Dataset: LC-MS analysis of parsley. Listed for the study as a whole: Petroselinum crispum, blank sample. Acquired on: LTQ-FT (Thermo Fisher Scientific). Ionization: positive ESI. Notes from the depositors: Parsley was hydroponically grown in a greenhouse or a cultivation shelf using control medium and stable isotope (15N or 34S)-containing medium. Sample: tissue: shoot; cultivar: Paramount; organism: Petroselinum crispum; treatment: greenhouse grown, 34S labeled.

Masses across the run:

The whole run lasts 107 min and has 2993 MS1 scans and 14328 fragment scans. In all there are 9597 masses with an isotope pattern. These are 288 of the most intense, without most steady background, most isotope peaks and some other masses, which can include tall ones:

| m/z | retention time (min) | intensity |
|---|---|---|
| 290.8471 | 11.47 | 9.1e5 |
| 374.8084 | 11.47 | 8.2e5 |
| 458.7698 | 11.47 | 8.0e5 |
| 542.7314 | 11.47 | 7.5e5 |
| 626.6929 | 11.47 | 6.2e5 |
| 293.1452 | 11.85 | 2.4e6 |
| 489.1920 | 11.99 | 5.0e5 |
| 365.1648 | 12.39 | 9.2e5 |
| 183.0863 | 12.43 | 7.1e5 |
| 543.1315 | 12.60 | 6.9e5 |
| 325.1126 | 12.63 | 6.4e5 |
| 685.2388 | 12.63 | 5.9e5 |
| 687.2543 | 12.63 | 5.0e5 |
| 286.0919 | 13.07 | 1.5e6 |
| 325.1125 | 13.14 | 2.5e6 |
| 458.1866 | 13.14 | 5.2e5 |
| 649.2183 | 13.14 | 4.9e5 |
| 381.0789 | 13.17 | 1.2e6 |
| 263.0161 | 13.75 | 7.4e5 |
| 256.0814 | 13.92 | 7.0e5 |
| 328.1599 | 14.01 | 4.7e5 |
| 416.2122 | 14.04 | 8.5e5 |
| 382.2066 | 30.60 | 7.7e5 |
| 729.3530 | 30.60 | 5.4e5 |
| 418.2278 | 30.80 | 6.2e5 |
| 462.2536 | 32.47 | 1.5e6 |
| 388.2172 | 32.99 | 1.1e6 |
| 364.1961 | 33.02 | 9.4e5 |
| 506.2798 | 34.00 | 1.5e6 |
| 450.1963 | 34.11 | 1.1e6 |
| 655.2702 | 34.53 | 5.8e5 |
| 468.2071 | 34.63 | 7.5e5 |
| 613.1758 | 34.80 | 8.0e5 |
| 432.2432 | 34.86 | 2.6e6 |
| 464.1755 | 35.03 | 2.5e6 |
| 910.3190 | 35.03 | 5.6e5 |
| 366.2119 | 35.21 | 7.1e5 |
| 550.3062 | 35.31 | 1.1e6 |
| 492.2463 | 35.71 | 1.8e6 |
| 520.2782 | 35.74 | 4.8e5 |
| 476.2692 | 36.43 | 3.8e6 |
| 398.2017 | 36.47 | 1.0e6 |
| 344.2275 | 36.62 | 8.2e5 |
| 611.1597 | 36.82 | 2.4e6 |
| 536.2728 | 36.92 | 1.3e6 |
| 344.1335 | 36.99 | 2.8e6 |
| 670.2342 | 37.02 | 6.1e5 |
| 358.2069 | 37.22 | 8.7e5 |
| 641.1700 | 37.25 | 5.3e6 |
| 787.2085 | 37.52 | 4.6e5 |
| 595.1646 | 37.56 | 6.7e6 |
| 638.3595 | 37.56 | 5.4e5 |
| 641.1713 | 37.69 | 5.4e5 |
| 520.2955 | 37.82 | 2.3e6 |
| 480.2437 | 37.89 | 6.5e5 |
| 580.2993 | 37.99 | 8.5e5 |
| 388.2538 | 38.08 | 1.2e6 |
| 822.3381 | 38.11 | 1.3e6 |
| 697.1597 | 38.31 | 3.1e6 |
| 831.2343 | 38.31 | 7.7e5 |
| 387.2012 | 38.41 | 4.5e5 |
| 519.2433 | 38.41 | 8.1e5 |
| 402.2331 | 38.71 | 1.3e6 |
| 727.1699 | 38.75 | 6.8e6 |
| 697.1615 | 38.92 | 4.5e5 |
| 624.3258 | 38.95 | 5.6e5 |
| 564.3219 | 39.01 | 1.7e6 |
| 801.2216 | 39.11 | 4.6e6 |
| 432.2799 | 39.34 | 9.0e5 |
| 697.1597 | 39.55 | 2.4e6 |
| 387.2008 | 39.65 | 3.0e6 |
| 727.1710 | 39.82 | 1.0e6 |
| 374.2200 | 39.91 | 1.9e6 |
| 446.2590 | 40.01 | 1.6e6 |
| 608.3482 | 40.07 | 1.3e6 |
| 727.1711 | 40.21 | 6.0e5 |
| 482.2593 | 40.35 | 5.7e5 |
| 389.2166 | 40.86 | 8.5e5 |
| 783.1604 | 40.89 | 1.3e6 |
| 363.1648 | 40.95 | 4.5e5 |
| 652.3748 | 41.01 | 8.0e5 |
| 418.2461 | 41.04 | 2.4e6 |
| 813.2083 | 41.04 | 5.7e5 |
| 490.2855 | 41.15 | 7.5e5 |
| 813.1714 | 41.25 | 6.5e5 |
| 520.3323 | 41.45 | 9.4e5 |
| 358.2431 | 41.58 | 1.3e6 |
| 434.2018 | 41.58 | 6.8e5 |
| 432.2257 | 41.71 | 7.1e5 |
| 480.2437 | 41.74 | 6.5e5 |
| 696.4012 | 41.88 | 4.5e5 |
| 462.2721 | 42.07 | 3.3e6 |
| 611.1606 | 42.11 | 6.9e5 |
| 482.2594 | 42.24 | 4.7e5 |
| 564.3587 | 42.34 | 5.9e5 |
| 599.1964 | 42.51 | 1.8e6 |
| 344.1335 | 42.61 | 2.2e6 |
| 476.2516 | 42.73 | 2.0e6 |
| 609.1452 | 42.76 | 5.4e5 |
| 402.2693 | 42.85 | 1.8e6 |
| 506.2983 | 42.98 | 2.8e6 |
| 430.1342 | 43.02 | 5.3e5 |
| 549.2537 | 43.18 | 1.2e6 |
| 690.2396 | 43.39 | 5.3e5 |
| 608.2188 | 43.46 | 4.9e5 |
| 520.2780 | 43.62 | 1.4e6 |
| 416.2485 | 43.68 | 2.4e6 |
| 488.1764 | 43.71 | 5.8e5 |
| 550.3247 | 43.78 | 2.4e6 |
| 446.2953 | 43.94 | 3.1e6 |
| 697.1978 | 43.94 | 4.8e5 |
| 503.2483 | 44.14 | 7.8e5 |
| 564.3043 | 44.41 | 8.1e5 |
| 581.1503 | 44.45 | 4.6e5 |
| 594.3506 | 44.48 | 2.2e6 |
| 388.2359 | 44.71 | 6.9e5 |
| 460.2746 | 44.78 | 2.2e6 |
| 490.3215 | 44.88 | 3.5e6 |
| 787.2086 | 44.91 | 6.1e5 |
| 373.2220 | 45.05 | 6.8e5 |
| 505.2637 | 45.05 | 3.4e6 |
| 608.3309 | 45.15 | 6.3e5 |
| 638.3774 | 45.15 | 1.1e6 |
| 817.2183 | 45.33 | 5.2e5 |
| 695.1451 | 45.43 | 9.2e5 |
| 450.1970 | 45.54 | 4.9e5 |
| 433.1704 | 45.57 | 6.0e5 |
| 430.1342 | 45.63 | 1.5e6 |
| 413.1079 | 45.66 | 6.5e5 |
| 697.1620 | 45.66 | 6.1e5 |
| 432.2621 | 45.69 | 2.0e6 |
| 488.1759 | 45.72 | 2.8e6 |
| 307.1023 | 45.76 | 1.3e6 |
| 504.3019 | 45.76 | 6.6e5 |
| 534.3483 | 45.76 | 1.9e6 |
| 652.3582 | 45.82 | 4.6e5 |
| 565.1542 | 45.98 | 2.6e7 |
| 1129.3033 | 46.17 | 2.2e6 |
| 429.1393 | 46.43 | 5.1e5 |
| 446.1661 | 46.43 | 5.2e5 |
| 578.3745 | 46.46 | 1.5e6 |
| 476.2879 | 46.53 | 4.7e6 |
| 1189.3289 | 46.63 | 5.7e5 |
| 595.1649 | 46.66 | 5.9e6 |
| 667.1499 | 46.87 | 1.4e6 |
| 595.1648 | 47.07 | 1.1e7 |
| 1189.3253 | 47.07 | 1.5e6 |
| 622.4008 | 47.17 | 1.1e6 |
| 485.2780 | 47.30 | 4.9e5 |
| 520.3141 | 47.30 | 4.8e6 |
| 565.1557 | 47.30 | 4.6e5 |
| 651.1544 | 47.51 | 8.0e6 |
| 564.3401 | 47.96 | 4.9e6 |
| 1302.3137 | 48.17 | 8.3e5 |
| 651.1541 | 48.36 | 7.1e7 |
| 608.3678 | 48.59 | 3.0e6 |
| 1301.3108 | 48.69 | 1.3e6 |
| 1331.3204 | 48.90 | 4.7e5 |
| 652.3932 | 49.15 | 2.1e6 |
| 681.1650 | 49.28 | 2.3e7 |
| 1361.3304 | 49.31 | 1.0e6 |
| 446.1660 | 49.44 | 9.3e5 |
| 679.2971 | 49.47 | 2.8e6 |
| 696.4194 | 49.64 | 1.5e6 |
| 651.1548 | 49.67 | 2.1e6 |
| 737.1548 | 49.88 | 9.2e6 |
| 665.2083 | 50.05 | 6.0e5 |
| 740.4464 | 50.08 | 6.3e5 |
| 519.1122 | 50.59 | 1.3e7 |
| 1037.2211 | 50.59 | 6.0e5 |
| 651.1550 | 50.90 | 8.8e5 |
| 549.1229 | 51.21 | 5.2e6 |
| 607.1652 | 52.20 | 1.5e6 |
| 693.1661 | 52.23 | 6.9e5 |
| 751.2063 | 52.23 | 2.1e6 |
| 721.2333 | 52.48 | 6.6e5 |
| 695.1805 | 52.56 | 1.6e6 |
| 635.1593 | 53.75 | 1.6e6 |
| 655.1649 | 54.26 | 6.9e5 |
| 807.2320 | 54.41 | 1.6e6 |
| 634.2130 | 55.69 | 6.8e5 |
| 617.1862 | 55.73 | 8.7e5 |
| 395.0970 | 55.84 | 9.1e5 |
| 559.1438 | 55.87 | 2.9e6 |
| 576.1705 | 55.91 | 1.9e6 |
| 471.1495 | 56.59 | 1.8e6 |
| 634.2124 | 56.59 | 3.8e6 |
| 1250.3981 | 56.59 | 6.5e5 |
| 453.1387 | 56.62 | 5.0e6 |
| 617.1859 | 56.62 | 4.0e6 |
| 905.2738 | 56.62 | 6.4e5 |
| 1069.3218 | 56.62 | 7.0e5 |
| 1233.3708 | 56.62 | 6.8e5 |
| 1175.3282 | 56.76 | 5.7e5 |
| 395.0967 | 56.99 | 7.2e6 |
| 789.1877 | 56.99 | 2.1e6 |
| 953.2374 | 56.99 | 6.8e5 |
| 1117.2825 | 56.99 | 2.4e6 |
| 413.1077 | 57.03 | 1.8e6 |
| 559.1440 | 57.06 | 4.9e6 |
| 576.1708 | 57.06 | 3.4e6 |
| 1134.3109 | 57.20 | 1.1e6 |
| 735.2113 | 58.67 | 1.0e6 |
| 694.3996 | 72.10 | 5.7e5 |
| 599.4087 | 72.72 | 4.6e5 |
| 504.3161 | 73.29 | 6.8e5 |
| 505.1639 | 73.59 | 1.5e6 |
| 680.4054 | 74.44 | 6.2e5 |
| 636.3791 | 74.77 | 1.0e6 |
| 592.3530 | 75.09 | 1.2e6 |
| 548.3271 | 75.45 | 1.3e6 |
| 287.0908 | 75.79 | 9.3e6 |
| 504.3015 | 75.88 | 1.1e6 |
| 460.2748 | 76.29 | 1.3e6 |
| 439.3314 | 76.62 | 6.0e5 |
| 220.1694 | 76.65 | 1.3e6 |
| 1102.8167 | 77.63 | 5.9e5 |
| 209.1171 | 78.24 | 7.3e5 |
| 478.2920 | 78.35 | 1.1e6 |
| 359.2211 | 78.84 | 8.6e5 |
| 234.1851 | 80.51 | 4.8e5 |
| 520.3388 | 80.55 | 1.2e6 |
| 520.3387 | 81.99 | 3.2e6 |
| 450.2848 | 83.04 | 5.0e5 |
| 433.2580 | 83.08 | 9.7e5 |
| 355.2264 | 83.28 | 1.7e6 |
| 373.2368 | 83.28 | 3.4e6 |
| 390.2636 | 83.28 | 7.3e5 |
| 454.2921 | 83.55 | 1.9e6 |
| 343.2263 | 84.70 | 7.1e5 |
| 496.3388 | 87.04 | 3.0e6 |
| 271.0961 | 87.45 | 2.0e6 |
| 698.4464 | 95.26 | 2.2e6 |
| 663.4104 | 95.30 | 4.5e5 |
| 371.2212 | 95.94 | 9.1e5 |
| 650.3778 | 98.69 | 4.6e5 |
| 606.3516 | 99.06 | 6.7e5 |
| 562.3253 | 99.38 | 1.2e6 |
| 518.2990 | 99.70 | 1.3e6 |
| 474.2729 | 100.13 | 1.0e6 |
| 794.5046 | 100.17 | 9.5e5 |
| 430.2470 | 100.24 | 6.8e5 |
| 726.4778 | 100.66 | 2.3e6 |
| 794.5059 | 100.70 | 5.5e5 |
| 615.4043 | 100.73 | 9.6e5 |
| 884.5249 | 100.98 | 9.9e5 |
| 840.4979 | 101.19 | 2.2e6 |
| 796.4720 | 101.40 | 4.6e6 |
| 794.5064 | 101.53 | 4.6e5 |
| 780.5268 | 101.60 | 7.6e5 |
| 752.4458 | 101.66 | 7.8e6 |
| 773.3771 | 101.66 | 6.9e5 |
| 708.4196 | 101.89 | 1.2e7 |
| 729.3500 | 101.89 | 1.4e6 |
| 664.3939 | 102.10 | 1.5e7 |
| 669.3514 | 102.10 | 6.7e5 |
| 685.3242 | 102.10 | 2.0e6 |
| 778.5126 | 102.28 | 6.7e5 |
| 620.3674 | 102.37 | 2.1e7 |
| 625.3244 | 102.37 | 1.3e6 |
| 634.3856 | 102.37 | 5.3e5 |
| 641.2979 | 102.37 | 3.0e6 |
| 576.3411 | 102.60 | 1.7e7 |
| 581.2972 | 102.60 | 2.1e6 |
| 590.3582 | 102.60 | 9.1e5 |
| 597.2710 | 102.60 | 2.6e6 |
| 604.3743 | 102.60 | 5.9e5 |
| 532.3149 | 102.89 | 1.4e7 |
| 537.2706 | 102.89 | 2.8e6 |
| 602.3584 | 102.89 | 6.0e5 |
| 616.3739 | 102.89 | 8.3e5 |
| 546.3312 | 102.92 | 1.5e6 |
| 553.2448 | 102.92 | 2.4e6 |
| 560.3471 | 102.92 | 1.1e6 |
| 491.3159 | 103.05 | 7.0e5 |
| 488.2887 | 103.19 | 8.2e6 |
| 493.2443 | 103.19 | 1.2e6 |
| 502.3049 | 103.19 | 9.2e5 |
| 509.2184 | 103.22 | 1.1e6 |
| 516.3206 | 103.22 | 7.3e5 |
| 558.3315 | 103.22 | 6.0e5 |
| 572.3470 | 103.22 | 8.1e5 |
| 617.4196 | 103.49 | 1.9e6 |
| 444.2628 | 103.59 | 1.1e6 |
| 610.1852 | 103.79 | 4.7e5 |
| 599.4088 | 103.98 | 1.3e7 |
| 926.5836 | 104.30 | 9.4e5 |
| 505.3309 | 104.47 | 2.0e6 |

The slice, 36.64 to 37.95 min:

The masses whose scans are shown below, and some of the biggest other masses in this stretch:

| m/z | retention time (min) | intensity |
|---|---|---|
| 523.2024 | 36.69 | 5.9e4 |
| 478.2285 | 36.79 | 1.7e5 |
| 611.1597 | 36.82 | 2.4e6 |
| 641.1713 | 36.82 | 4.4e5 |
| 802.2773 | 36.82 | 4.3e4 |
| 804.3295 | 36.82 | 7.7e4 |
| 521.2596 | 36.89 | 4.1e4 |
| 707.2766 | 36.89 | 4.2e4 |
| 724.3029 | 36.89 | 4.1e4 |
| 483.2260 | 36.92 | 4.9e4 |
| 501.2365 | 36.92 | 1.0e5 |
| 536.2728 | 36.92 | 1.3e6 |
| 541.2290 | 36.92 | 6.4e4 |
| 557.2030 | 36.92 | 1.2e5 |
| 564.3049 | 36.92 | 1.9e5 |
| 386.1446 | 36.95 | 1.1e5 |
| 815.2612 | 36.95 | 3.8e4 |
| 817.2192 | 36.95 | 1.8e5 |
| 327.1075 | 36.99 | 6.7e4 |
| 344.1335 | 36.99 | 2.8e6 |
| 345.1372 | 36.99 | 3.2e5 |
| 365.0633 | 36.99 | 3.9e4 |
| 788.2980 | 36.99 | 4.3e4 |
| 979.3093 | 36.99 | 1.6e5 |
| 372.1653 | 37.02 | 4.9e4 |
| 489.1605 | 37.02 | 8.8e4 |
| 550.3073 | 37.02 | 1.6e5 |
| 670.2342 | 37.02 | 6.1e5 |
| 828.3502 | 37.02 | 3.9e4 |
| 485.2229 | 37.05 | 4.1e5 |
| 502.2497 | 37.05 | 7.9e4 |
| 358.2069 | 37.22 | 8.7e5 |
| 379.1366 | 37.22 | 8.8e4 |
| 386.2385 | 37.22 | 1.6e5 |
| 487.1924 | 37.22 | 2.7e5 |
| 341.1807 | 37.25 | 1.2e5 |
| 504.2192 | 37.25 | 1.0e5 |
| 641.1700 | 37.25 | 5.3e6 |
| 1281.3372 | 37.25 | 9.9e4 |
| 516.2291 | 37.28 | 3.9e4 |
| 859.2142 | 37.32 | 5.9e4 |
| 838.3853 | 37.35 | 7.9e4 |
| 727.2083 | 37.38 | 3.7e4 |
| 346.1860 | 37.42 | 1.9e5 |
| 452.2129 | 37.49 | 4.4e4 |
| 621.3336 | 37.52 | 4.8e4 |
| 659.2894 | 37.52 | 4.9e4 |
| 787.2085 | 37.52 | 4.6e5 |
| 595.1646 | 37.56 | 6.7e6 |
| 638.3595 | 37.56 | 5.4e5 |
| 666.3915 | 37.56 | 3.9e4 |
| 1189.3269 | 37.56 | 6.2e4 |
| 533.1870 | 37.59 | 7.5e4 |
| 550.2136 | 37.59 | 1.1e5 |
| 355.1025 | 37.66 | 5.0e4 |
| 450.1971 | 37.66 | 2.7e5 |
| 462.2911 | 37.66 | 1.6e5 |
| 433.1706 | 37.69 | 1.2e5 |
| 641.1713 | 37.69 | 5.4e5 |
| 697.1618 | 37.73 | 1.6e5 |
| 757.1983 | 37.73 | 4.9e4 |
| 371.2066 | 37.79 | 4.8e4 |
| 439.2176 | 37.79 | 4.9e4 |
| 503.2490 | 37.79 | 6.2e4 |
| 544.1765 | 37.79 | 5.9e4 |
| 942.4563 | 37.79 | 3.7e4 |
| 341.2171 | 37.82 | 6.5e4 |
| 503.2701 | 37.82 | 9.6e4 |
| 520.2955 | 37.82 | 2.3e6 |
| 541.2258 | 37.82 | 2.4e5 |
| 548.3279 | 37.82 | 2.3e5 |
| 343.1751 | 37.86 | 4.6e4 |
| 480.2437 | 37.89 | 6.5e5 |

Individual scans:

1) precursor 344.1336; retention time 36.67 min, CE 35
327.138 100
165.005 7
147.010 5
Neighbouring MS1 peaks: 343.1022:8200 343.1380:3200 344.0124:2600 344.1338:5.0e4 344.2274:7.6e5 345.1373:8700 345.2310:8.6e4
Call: Composition C15H22NO8+; not identified further. This scan alone may not settle the call. Much of the strong signal is not assigned to this ion. The spectrum may be mixed.

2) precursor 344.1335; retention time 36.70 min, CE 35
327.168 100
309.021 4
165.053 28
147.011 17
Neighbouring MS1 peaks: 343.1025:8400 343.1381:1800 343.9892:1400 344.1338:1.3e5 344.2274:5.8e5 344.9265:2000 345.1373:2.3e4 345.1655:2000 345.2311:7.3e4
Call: Composition C15H22NO8+; not identified further. This scan alone may not settle the call. Much of the strong signal is not assigned to this ion. The spectrum may be mixed.

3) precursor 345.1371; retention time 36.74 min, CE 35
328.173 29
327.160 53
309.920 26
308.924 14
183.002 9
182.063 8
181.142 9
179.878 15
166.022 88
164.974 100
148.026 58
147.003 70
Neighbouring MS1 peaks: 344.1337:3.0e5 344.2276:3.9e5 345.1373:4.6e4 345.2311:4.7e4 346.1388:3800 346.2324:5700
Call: Best ion formula, uncertain: C15H22NO8+. The selected precursor is its M+1 isotope peak. The spectrum may be mixed.

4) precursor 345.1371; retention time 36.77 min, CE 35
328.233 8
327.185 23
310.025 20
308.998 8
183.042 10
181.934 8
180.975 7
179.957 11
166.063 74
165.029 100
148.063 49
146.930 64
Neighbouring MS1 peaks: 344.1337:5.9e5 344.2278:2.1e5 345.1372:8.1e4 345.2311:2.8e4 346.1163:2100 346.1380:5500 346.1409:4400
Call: Composition C15H22NO8+; not identified further. The selected precursor is its M+1 isotope peak.

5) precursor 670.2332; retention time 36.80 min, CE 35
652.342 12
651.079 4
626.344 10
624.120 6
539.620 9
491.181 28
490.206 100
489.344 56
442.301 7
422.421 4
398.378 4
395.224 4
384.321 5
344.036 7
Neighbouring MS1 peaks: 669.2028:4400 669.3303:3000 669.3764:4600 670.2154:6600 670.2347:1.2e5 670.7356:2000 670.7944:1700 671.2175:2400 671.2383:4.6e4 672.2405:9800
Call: Best ion formula, uncertain: C30H40NO16+.
Assigned peaks:
490.206 C25H32NO9+ loss of C5H8O7
Possible structures for C30H36O16 [M+NH4]+ (probability):
Hidrosmin, COc1ccc(-c2cc(=O)c3c(OCCO)cc(OC4OC(COC5OC(C)C(O)C(O)C5O)C(O)C(O)C4O)cc3o2)cc1O 0.18
none of these 0.82

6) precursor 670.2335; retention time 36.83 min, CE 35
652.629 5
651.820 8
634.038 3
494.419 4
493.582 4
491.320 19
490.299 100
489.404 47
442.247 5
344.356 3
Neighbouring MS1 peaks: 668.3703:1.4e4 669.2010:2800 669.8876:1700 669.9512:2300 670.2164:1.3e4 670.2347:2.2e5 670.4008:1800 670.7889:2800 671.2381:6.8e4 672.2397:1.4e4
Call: Composition C30H40NO16+; not identified further. Another ion of the same compound would help confirm this. Much of the strong signal is not assigned to this ion.

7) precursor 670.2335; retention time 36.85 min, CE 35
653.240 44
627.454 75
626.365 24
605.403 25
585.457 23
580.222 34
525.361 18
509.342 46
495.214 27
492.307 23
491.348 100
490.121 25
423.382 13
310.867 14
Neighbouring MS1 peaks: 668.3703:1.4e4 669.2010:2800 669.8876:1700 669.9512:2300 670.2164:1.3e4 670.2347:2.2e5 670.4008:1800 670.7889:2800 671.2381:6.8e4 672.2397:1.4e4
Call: Best ion formula, uncertain: C30H40NO16+. Much of the strong signal is not assigned to this ion.

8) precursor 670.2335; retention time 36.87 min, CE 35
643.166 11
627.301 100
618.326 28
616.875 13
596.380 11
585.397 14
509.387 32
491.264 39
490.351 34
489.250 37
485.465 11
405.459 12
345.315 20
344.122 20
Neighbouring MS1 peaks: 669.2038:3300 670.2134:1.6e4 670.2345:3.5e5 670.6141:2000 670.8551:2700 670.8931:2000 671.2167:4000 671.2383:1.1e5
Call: Composition C30H40NO16+; not identified further. Another ion of the same compound would help confirm this. Much of the strong signal is not assigned to this ion.

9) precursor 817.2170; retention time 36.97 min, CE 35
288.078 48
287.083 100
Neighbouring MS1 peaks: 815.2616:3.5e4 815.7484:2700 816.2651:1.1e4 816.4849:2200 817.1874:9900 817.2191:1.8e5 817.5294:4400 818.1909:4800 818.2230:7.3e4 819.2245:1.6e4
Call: Best ion formula, uncertain: C38H41O20+. This scan alone may not settle the call. Much of the strong signal is not assigned to this ion.

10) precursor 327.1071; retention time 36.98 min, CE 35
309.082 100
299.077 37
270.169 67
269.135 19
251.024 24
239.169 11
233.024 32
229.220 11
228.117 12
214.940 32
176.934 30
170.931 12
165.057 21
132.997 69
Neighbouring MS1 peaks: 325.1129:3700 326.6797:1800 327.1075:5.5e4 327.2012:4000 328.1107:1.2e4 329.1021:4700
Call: Best ion formula, uncertain: C15H19O8+. Another ion of the same compound would help confirm this. Much of the strong signal is not assigned to this ion.

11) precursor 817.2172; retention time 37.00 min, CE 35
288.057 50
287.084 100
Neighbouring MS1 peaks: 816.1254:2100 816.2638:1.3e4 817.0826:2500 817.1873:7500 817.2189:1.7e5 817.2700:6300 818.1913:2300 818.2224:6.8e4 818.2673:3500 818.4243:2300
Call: Best ion formula, uncertain: C38H41O20+. This scan alone may not settle the call.

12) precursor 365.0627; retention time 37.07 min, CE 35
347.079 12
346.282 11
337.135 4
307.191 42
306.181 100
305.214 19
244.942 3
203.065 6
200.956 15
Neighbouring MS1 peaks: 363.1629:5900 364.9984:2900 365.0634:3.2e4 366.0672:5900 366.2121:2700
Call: Composition C15H18KO8+; not identified further. Another ion of the same compound would help confirm this. Much of the strong signal is not assigned to this ion.

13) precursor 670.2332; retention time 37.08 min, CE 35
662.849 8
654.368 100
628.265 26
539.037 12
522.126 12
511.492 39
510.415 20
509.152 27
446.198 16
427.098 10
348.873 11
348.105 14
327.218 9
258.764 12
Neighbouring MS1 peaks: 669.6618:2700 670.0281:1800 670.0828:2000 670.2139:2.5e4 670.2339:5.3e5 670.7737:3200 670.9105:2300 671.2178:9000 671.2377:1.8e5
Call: Composition C30H40NO16+; not identified further. Another ion of the same compound would help confirm this. Much of the strong signal is not assigned to this ion.

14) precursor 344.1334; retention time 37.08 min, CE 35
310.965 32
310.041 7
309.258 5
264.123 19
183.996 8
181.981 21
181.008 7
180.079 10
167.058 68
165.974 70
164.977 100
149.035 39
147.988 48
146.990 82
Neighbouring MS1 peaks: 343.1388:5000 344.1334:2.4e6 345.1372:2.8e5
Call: Appears at about the same time as scan 12, and together they fit one molecule, C15H18O8, as [M+K]+ there and [M+NH4]+ here. So this ion is probably C15H22NO8+.

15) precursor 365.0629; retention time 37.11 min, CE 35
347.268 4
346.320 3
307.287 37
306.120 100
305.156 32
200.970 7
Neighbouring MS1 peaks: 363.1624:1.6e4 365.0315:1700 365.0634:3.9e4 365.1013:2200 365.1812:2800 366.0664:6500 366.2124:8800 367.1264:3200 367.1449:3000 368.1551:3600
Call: Composition C15H18KO8+; not identified further. Another ion of the same compound would help confirm this. Much of the strong signal is not assigned to this ion.

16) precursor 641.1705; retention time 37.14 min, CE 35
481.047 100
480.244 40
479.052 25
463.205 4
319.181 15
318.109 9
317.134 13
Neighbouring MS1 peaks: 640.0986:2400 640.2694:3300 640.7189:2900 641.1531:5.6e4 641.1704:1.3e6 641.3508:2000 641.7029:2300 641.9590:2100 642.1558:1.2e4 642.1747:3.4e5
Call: [M+H]+ of C28H32O17: Isorhamnetin-3,7-di-O-glucoside, COc1cc(-c2oc3cc(OC4OC(CO)C(O)C(O)C4O)cc(O)c3c(=O)c2OC2OC(CO)C(O)C(O)C2O)ccc1O, or an isomer much like it. Likely class: Flavonoids. This scan alone may not settle the call.
Assigned peaks:
481.047 C16H17O17+ loss of C12H16

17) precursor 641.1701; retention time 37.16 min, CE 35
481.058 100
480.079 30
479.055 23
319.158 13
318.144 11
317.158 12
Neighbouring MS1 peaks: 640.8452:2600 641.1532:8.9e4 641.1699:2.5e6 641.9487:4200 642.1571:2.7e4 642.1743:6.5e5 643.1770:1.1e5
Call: Composition C28H33O17+; not identified further. This scan alone may not settle the call.

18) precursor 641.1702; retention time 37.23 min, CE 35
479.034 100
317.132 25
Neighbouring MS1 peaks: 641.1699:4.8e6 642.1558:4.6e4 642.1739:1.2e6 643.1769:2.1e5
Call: Composition C28H33O17+; not identified further. This scan alone may not settle the call.

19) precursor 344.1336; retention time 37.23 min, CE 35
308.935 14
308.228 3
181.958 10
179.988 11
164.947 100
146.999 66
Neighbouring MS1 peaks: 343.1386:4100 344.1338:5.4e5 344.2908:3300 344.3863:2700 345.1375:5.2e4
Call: Elutes with scan 12, and the two masses fit one molecule, C15H18O8, as [M+K]+ there and [M+NH4]+ here. So this ion is probably C15H22NO8+.

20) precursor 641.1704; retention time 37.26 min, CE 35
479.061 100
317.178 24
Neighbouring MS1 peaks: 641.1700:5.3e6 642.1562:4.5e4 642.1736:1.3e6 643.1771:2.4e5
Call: Composition C28H33O17+; not identified further. This scan alone may not settle the call. Much of the strong signal is not assigned to this ion.

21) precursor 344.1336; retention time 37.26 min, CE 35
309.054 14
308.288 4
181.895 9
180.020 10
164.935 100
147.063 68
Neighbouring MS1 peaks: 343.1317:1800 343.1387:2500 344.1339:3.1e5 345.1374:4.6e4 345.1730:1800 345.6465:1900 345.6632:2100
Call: Elutes with scan 12, and the two masses fit one molecule, C15H18O8, as [M+K]+ there and [M+NH4]+ here. The ion is then C15H22NO8+.

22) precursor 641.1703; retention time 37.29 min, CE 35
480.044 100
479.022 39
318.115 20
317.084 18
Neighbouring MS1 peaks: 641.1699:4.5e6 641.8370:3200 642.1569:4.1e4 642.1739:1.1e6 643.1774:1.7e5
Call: Composition C28H33O17+; not identified further. This scan alone may not settle the call. Much of the strong signal is not assigned to this ion.

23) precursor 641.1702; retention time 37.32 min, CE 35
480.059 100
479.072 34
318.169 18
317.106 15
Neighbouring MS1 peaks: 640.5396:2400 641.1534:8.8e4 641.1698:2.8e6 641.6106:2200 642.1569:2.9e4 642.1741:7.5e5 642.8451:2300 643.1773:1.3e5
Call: Best ion formula, uncertain: C28H33O17+. This scan alone may not settle the call. Much of the strong signal is not assigned to this ion.

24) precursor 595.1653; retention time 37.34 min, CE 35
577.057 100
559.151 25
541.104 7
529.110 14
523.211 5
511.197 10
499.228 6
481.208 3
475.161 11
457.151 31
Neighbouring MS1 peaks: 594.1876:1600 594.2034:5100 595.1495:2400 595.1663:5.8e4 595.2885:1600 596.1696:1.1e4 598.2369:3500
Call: Best ion formula, uncertain: C27H31O15+. Much of the strong signal is not assigned to this ion.

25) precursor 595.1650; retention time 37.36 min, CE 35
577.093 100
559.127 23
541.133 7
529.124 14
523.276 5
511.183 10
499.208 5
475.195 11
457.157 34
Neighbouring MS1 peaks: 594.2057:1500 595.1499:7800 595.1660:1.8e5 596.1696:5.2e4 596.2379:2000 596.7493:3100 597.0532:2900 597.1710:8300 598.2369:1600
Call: Best ion formula, uncertain: C27H31O15+. This scan alone may not settle the call. Much of the strong signal is not assigned to this ion.

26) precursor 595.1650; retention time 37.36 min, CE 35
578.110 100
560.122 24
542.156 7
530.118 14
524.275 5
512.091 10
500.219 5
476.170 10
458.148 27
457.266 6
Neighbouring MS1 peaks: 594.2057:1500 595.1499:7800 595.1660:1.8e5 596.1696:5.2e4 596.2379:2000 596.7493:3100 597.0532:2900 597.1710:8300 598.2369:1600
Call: Best ion formula, uncertain: C27H31O15+. This scan alone may not settle the call. Much of the strong signal is not assigned to this ion.

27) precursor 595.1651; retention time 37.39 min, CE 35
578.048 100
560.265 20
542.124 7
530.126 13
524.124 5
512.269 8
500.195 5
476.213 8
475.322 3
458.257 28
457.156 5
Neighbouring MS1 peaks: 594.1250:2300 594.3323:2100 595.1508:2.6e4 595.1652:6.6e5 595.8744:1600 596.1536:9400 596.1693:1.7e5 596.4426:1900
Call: Best ion formula, uncertain: C27H31O15+. Much of the strong signal is not assigned to this ion.

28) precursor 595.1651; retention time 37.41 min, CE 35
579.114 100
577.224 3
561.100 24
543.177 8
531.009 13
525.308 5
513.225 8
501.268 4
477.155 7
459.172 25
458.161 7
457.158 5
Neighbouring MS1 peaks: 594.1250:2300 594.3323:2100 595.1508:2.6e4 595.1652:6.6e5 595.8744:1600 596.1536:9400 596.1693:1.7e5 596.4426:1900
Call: Best ion formula, uncertain: C27H31O15+. This scan alone may not settle the call. Much of the strong signal is not assigned to this ion.

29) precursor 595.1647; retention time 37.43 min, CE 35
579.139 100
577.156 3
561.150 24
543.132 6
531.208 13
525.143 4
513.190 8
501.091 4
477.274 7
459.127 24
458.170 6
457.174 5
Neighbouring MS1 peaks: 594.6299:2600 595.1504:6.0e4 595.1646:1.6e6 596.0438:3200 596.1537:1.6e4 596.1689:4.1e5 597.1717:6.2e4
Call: Best ion formula, uncertain: C27H31O15+. This scan alone may not settle the call.

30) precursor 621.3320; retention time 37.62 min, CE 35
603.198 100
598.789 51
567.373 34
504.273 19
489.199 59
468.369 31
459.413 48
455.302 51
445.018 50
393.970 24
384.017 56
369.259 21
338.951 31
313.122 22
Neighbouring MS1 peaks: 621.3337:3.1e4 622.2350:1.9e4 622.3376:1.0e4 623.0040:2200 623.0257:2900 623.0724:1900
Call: Best ion formula, uncertain: C31H49N4O7S+. Much of the strong signal is not assigned to this ion.

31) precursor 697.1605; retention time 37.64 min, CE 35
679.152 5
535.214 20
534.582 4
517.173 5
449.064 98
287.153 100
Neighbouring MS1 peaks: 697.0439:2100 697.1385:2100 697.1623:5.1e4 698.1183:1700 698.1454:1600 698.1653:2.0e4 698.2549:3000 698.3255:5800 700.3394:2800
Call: Composition C30H33O19+; not identified further. This scan alone may not settle the call. Much of the strong signal is not assigned to this ion.

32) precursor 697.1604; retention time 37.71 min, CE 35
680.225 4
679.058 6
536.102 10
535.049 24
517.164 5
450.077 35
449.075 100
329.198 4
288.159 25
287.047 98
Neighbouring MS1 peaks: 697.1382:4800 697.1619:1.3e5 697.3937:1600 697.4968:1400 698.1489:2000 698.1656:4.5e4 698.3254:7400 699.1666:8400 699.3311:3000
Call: Composition C30H33O19+; not identified further. This scan alone may not settle the call.

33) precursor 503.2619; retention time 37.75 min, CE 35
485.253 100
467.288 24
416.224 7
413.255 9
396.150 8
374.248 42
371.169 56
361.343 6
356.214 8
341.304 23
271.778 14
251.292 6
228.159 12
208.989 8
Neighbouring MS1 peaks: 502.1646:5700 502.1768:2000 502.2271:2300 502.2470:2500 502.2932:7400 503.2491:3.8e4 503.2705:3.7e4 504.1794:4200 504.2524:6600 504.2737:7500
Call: Best ion formula, uncertain: C26H40NaO8+.

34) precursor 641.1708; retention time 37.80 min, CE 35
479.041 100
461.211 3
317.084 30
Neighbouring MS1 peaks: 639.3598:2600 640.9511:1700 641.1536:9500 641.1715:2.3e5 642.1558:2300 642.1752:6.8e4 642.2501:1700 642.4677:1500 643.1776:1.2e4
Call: Best ion formula, uncertain: C28H33O17+. This scan alone may not settle the call.

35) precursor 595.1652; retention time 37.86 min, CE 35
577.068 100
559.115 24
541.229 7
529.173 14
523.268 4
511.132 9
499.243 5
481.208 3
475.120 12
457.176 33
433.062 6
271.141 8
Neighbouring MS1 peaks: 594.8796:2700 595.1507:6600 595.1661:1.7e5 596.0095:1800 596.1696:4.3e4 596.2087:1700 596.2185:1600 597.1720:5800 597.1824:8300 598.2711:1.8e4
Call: Best ion formula, uncertain: C27H31O15+. This scan alone may not settle the call. Much of the strong signal is not assigned to this ion.

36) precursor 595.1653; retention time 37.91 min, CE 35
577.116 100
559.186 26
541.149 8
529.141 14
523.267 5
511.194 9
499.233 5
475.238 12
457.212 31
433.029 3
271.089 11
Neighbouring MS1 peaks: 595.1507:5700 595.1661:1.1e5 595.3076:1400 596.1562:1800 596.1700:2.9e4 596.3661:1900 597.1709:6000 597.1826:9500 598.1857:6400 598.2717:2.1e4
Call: Best ion formula, uncertain: C27H31O15+. This scan alone may not settle the call. Much of the strong signal is not assigned to this ion.

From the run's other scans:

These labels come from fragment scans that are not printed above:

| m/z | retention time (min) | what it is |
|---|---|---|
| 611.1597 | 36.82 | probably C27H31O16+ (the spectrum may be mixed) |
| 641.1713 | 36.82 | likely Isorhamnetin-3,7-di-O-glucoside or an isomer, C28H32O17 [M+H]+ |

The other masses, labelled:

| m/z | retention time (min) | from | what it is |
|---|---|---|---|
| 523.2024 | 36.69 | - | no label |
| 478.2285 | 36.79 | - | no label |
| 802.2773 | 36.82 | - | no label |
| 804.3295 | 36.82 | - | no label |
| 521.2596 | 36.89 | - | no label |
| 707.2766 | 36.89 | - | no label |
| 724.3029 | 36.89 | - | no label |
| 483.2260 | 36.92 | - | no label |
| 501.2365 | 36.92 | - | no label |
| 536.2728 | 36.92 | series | probably an ethoxylated polymer, in a series 44.026 Da apart in neutral mass |
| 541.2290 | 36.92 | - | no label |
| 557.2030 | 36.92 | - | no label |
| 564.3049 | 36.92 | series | probably an ethoxylated polymer, in a series 44.026 Da apart in neutral mass |
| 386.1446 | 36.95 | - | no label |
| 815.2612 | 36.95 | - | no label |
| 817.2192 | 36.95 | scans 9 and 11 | tentatively C38H41O20+ (the spectrum may be mixed) |
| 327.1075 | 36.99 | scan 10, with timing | probably [M+H]+ of the molecule that gives 365.0633 (C15H18O8) |
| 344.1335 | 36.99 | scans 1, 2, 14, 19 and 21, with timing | probably [M+NH4]+ of the molecule that gives 365.0633 (C15H18O8) |
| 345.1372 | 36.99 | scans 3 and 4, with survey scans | probably an isotope peak of 344.1335 |
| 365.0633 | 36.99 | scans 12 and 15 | probably C15H18KO8+ (the spectrum may be mixed), which with 327.1075 and 344.1335 fits [M+K]+ of C15H18O8 |
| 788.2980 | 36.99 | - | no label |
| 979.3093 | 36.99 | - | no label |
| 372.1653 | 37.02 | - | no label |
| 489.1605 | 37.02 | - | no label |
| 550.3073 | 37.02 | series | probably an ethoxylated polymer, in a series 44.026 Da apart in neutral mass |
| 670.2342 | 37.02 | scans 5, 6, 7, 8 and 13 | tentatively C30H40NO16+ |
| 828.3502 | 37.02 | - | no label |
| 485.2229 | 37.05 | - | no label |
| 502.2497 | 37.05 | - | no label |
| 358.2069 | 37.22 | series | probably an ethoxylated polymer, in a series 44.026 Da apart in neutral mass |
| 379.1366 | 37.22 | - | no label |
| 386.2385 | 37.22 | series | probably an ethoxylated polymer, in a series 44.026 Da apart in neutral mass |
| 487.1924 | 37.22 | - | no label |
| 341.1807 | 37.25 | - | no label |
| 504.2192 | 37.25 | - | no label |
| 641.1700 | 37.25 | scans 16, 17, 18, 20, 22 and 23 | likely Isorhamnetin-3,7-di-O-glucoside or an isomer, C28H32O17 [M+H]+ |
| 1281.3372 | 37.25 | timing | probably [2M+H]+ of the molecule that gives 641.1700 (likely Isorhamnetin-3,7-di-O-glucoside or an isomer) |
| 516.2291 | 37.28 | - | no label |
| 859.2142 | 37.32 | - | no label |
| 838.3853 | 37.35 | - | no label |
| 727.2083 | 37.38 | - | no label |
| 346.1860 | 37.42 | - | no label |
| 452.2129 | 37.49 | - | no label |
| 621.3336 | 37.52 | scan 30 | tentatively C31H49N4O7S+ (the spectrum may be mixed), which with 638.3595 and 659.2894 fits [M+H]+ of C31H48N4O7S |
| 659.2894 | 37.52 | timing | probably [M+K]+ of the molecule that gives 621.3336 (tentatively C31H48N4O7S) |
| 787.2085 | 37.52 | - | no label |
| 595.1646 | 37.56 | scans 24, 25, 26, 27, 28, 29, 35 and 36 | tentatively C27H31O15+ (the spectrum may be mixed) |
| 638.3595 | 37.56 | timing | probably [M+NH4]+ of the molecule that gives 621.3336 (tentatively C31H48N4O7S) |
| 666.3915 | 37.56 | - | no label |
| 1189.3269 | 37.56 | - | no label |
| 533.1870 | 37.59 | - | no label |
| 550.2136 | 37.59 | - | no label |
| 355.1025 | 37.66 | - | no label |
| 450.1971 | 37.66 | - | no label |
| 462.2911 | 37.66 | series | probably an ethoxylated polymer, in a series 44.026 Da apart in neutral mass |
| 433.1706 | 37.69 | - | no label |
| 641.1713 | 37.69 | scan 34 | tentatively C28H33O17+ |
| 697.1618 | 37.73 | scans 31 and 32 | probably C30H33O19+ (the spectrum may be mixed) |
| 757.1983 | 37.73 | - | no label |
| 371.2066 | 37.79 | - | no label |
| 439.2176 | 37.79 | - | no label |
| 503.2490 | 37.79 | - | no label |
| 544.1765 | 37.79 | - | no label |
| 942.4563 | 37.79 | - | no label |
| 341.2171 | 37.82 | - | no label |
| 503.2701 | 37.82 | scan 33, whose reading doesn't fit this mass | no label |
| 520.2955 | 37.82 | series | probably an ethoxylated polymer, in a series 44.026 Da apart in neutral mass |
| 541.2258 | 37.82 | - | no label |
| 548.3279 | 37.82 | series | probably an ethoxylated polymer, in a series 44.026 Da apart in neutral mass |
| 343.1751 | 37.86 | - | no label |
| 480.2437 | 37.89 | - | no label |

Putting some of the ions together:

- At 36.99 min, 3 masses probably come from one molecule, C15H18O8: 365.0633 [M+K]+, 327.1075 [M+H]+ and 344.1335 [M+NH4]+.
- At 37.25 min, 2 masses probably come from one molecule, likely Isorhamnetin-3,7-di-O-glucoside or an isomer (C28H32O17): 641.1700 [M+H]+ and 1281.3372 [2M+H]+.
- At 37.52 min, 3 masses probably come from one molecule, C31H48N4O7S: 621.3336 [M+H]+, 638.3595 [M+NH4]+ and 659.2894 [M+K]+.